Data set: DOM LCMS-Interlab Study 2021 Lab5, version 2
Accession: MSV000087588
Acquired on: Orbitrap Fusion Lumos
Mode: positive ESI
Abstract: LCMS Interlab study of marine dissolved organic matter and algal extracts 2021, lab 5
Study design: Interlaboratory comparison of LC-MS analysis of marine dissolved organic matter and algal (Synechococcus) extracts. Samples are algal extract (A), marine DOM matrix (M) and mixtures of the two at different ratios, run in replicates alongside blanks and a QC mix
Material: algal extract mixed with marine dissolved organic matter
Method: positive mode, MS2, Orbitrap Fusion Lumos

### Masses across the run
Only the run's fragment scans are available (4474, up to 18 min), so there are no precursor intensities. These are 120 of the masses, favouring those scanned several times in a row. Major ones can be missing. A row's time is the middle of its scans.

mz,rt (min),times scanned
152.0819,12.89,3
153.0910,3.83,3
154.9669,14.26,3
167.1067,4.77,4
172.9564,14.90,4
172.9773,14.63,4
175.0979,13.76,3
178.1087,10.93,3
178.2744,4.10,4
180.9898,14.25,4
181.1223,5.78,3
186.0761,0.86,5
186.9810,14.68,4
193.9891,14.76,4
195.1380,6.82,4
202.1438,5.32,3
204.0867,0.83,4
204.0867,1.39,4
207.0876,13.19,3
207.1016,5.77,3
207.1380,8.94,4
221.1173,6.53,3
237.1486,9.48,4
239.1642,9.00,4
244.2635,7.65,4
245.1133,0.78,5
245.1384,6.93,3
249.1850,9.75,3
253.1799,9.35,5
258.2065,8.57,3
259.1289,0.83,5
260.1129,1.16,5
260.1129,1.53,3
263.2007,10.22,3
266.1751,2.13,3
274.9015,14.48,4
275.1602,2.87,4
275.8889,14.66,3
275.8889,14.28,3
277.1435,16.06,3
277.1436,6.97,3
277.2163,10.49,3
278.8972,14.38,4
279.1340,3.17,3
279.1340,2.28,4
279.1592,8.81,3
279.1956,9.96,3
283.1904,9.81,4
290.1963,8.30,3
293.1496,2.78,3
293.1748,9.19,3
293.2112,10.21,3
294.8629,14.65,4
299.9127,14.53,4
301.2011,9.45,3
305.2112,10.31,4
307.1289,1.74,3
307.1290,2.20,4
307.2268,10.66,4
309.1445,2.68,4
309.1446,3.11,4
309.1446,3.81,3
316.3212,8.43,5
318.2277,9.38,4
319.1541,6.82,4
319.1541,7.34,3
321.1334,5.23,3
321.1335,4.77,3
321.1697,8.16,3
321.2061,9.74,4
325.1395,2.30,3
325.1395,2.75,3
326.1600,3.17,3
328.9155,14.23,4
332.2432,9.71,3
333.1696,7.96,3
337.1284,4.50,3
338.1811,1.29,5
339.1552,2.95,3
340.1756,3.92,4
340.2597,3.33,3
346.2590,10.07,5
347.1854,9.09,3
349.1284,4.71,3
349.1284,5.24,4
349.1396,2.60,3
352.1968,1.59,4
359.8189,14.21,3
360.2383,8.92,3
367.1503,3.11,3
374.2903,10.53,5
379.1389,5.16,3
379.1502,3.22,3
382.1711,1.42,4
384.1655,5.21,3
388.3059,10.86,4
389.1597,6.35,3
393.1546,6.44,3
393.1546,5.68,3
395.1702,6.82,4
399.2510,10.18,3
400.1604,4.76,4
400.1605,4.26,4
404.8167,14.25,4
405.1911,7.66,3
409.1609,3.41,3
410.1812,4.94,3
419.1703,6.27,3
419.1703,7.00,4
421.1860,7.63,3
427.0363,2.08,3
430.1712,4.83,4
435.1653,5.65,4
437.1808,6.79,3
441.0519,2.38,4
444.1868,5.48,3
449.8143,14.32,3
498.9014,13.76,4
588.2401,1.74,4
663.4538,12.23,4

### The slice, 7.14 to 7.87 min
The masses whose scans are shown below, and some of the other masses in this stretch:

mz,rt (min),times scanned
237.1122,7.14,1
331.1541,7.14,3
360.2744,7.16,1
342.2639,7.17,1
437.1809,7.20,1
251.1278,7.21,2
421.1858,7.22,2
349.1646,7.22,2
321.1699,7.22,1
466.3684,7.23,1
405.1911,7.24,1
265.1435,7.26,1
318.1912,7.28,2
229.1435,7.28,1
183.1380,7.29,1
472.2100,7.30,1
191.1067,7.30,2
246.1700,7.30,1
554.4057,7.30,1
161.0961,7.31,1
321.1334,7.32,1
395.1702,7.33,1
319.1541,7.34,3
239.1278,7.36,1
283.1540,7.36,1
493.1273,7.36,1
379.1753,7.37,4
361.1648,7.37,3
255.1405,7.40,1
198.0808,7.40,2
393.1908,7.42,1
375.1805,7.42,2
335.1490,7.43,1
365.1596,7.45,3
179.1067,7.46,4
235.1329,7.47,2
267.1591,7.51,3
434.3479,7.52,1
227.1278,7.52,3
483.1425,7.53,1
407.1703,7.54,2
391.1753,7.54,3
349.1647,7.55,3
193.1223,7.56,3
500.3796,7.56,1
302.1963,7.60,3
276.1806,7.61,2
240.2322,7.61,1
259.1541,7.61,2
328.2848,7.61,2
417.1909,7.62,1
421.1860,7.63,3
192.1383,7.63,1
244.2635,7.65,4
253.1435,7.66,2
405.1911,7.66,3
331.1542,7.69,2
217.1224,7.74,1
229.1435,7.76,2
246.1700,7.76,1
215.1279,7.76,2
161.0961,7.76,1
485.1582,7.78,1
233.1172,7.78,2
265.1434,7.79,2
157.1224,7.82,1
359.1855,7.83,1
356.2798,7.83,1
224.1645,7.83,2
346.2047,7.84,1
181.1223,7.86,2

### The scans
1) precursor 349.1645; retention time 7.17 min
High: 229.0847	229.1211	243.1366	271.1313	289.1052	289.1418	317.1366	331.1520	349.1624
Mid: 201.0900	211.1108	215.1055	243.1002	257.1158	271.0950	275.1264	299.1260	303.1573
Losses from the precursor: C2H4O2 to 289.1418. C19H25O6+; most likely C19H24O6 as [M+H]+. No structure assigned.

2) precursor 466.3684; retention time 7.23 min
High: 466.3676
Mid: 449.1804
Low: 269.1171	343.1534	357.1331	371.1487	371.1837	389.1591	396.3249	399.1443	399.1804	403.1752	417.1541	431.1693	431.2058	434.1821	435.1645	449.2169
No formula scored well. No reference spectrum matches.

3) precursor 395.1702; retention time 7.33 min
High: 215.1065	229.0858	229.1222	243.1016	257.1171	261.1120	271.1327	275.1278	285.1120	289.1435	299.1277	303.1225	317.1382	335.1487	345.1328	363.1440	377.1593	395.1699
C20H27O8+; most likely C20H26O8 as [M+H]+. No structure assigned. Estimated probability 0.94.

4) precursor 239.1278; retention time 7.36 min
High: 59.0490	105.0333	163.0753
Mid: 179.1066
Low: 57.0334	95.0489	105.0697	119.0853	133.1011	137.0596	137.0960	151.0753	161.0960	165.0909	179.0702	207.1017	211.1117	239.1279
C13H19O4+; most likely C13H18O4 as [M+H]+. No structure assigned. Estimated probability 0.91.
Structure candidates for C13H18O4 [M+H]+, most likely first:
  2-[2-(2-methoxyethoxy)ethoxy]-1-phenylethanone, COCCOCCOCC(=O)c1ccccc1: 0.14
  1-(2-hydroxypropoxy)propan-2-yl benzoate, CC(O)COCC(C)OC(=O)c1ccccc1: 0.09
  none of these: 0.77

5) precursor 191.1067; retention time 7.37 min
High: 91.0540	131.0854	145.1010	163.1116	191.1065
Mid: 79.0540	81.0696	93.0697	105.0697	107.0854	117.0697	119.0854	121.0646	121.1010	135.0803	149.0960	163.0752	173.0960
Ion formula C12H15O2+; adduct and structure open. Estimated probability 1.00.

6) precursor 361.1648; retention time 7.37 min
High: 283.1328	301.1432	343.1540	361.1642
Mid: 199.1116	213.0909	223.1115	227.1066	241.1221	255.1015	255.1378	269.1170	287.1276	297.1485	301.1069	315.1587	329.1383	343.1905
Assigned ions: 343.1540 C20H23O5+, 301.1432 C18H21O4+, 283.1328 C18H19O3+. Ion formula C20H25O6+; adduct and structure open. Estimated probability 1.00.

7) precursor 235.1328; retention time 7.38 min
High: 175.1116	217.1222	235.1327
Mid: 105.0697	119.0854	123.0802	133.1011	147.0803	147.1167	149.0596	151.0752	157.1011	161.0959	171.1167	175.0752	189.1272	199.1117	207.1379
Ion formula C14H19O3+; adduct and structure open. Estimated probability 1.00.

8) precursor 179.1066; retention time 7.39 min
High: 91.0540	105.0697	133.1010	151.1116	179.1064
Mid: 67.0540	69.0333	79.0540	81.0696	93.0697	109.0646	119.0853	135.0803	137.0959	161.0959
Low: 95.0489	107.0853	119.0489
Ion formula C11H15O2+; adduct and structure open. Estimated probability 1.00.

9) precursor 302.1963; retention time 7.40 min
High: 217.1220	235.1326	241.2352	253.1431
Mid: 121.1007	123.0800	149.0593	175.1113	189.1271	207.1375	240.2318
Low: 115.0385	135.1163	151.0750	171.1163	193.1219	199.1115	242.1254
Fragments: 253.1431 C14H21O4+, 235.1326 C14H19O3+, 217.1220 C14H17O2+, 207.1375 C13H19O2+, 189.1271 C13H17O+, 123.0800 C8H11O+. C15H28NO5+; most likely C15H24O5 as [M+NH4]+. No structure assigned. Estimated probability 0.99.

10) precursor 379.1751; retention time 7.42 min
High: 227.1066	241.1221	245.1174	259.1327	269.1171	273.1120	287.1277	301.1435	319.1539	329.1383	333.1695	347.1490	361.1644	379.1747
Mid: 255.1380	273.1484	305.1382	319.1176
C20H27O7+; most likely C20H26O7 as [M+H]+. No structure assigned. Estimated probability 0.95.

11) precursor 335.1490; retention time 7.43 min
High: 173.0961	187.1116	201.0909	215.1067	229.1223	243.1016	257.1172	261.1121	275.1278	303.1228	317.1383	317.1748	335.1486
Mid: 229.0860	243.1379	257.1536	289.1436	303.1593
Ion formula C18H23O6+; adduct and structure open. Estimated probability 0.99.

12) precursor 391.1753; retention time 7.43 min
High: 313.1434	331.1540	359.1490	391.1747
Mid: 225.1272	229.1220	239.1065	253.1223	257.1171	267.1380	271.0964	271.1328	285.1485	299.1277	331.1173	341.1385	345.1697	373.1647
C21H27O7+; most likely C21H26O7 as [M+H]+. No structure assigned. Estimated probability 0.88.

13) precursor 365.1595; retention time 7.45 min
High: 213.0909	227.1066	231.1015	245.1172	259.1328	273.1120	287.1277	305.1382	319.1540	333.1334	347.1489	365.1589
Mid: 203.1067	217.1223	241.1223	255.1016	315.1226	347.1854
C19H25O7+; most likely C19H24O7 as [M+H]+. No structure assigned. Estimated probability 0.86.

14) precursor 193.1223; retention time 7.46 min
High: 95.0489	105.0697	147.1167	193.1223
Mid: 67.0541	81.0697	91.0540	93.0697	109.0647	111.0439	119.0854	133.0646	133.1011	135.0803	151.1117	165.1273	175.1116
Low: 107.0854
Ion formula C12H17O2+; adduct and structure open. Estimated probability 1.00.

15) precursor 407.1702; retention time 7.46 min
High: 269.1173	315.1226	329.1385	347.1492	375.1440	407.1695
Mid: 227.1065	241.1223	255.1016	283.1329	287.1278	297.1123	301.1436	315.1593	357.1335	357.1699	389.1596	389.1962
C21H27O8+; most likely C21H26O8 as [M+H]+. No structure assigned. Estimated probability 0.84.

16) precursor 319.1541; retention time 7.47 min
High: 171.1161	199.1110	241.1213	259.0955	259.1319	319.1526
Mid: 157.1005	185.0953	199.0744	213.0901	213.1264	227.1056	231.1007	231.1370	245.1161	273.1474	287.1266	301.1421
Ion formula C18H23O5+; adduct and structure open. Estimated probability 1.00.

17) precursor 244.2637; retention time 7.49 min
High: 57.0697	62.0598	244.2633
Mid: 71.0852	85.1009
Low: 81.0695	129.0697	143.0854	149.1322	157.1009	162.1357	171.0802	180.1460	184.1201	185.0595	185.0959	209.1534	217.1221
Assigned ions: 62.0598 C2H8NO+, 57.0697 C4H9+. C15H34NO+; most likely C15H33NO as [M+H]+. No structure assigned. Estimated probability 0.96.

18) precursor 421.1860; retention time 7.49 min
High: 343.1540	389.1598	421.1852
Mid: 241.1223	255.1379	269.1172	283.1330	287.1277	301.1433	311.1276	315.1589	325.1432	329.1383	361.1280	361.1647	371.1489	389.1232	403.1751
C22H29O8+; most likely C22H28O8 as [M+H]+. No structure assigned. Estimated probability 0.88.

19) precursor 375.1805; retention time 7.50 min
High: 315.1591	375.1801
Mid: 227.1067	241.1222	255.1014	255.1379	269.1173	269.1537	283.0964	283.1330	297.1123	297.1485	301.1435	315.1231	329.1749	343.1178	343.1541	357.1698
Ion formula C21H27O6+; adduct and structure open. Estimated probability 0.99.

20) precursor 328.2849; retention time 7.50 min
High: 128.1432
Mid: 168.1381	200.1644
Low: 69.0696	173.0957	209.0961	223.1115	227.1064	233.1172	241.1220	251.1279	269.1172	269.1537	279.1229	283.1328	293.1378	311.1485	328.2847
Ion formula C19H38NO3+; adduct and structure open. Estimated probability 0.99.

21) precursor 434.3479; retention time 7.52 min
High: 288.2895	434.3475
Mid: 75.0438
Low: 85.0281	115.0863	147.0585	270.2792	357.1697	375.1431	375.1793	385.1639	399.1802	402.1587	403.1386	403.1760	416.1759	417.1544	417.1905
Losses from the precursor: C6H10O4 to 288.2895. Small ions: 75.0438 C3H7O2+. Candidate ion formulas, none certain: C23H48NO6+, score 0.51. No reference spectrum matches.

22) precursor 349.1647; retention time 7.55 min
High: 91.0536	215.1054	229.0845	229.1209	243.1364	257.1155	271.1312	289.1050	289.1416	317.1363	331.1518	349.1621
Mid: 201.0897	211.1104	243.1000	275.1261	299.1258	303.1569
Ion formula C19H25O6+; adduct and structure open. This scan alone may not settle the call.

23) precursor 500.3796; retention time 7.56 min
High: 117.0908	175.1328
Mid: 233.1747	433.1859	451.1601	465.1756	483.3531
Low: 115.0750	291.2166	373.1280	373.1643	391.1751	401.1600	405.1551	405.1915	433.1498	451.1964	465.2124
Losses from the precursor: NH3 to 483.3531. Assigned ions: 483.3531 C24H51O9+, 233.1747 C12H25O4+, 175.1328 C9H19O3+, 117.0908 C6H13O2+. [M+NH4]+ of C24H50O9; a weak lead is PPG (8), CC(O)COC(C)COC(C)COC(C)COC(C)COC(C)COC(C)COC(C)CO or something close to it. Estimated probability 0.57.
Structure candidates for C24H50O9 [M+NH4]+, most likely first:
  PPG (8), CC(O)COC(C)COC(C)COC(C)COC(C)COC(C)COC(C)COC(C)CO: 0.43
  none of these: 0.57

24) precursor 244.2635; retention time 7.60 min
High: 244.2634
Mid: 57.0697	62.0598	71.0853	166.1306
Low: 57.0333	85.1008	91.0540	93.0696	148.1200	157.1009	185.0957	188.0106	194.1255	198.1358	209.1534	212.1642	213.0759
Best ion formula, uncertain: C15H34NO+. This scan alone may not settle the call.

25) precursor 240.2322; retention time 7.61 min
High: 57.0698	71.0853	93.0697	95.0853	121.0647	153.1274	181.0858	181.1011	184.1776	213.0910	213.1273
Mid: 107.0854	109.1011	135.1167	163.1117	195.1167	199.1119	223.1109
Assigned product ions: 153.1274 C10H17O+, 95.0853 C7H11+, 57.0698 C4H9+. Ion formula C15H30NO+; adduct and structure open. Much of the strong signal is not assigned to this ion.

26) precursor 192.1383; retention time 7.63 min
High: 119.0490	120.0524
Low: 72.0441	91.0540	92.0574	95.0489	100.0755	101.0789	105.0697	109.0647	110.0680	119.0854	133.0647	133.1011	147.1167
Assigned ions: 119.0490 C8H7O+, 109.0647 C7H9O+, 72.0441 C3H6NO+. Ion formula C12H18NO+; adduct and structure open. Much of the strong signal is not assigned to this ion.

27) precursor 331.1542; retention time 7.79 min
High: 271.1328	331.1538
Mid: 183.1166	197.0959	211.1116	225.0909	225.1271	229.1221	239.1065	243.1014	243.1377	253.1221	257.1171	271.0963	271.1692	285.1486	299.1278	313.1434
Ion formula C19H23O5+; adduct and structure open. Estimated probability 1.00.

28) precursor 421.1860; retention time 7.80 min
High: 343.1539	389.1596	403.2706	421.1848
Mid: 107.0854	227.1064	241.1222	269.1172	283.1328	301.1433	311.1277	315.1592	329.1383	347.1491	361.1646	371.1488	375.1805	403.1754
Losses from the precursor: H2O to 403.1754, CH4O to 389.1596, C2H4O2 to 361.1646, C6H12O6 to 241.1222. Ion formula C22H29O8+; adduct and structure open. Estimated probability 1.00.

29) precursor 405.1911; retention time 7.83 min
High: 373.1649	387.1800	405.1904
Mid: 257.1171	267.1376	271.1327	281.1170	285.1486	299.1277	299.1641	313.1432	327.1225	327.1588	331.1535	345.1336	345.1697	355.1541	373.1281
Peaks explained: 387.1800 C22H27O6+, 373.1649 C21H25O6+, 327.1588 C20H23O4+. C22H29O7+; most likely C22H28O7 as [M+H]+. No structure assigned. Estimated probability 0.89.

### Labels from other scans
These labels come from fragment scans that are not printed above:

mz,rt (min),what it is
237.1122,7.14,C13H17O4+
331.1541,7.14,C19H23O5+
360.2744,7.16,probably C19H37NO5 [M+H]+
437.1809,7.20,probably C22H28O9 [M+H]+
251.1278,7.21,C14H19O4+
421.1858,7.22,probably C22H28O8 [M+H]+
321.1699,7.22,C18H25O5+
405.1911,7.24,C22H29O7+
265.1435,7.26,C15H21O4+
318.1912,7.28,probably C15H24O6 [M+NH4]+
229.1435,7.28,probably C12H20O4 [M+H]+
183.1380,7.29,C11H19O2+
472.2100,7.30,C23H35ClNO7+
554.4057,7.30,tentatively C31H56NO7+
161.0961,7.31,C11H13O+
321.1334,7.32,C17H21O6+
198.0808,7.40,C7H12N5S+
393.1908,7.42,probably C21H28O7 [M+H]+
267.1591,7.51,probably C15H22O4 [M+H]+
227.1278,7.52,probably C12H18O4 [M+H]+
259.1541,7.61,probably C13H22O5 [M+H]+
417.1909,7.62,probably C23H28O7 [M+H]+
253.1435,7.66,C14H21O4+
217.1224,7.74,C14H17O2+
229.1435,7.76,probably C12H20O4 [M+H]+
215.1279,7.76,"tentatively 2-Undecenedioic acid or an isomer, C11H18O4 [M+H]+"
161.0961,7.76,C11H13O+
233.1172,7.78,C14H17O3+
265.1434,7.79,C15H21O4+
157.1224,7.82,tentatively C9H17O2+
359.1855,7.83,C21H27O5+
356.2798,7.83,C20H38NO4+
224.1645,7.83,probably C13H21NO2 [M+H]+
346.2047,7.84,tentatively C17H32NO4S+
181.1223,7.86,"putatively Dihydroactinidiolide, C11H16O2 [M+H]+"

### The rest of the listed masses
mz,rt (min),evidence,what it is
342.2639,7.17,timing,probably [M+H-H2O]+ of the molecule that gives 360.2744 (C19H37NO5)
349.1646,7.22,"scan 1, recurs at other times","probably C19H24O6 [M+H]+ (perhaps background, or a peak's tail)"
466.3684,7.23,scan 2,unassigned
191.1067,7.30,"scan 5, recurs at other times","C12H15O2+ (perhaps background, or a peak's tail)"
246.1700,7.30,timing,probably [M+NH4]+ of the molecule that gives 229.1435 (C12H20O4)
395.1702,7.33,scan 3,probably C20H26O8 [M+H]+
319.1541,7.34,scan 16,C18H23O5+
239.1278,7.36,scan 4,probably C13H18O4 [M+H]+
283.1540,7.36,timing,probably [M+H-H2O]+ of the molecule that gives 318.1912 (C15H24O6)
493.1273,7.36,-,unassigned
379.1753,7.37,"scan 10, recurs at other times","probably C20H26O7 [M+H]+ (perhaps background, or a peak's tail)"
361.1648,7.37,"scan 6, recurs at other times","C20H25O6+ (perhaps background, or a peak's tail)"
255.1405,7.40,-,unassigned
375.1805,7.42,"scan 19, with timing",probably [M+H-H2O]+ of the molecule that gives 393.1908 (C21H28O7)
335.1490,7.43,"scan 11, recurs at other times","C18H23O6+ (perhaps background, or a peak's tail)"
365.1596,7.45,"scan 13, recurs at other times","probably C19H24O7 [M+H]+ (perhaps background, or a peak's tail)"
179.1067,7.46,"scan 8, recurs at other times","C11H15O2+ (perhaps background, or a peak's tail)"
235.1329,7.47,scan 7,C14H19O3+
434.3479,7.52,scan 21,unassigned
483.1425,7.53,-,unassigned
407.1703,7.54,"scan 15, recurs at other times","probably C21H26O8 [M+H]+ (perhaps background, or a peak's tail)"
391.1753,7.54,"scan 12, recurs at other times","probably C21H26O7 [M+H]+ (perhaps background, or a peak's tail)"
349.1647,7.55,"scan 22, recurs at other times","probably C19H25O6+ (perhaps background, or a peak's tail)"
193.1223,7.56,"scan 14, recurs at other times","C12H17O2+ (perhaps background, or a peak's tail)"
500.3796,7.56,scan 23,"tentatively PPG (8) or an isomer, C24H50O9 [M+NH4]+, usually a lab contaminant"
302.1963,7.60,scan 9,probably C15H24O5 [M+NH4]+
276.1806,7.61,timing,probably [M+NH4]+ of the molecule that gives 259.1541 (C13H22O5)
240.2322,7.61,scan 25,probably C15H30NO+ (the spectrum may be mixed)
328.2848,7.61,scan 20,C19H38NO3+
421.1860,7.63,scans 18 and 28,probably C22H28O8 [M+H]+
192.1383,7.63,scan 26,probably C12H18NO+ (the spectrum may be mixed)
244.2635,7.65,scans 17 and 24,probably C15H33NO [M+H]+
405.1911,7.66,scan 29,probably C22H28O7 [M+H]+
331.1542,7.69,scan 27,C19H23O5+
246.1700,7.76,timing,probably [M+NH4]+ of the molecule that gives 229.1435 (C12H20O4)
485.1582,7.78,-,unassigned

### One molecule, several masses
- At 7.16 min, 2 masses probably come from one molecule, C19H37NO5: 360.2744 [M+H]+ and 342.2639 [M+H-H2O]+.
- At 7.28 min, 2 masses probably come from one molecule, C15H24O6: 318.1912 [M+NH4]+ and 283.1540 [M+H-H2O]+.
- At 7.28 min, 2 masses probably come from one molecule, C12H20O4: 229.1435 [M+H]+ and 246.1700 [M+NH4]+.
- At 7.42 min, 2 masses probably come from one molecule, C21H28O7: 393.1908 [M+H]+ and 375.1805 [M+H-H2O]+.
- At 7.61 min, 2 masses probably come from one molecule, C13H22O5: 259.1541 [M+H]+ and 276.1806 [M+NH4]+.
- At 7.76 min, 2 masses probably come from one molecule, C12H20O4: 229.1435 [M+H]+ and 246.1700 [M+NH4]+.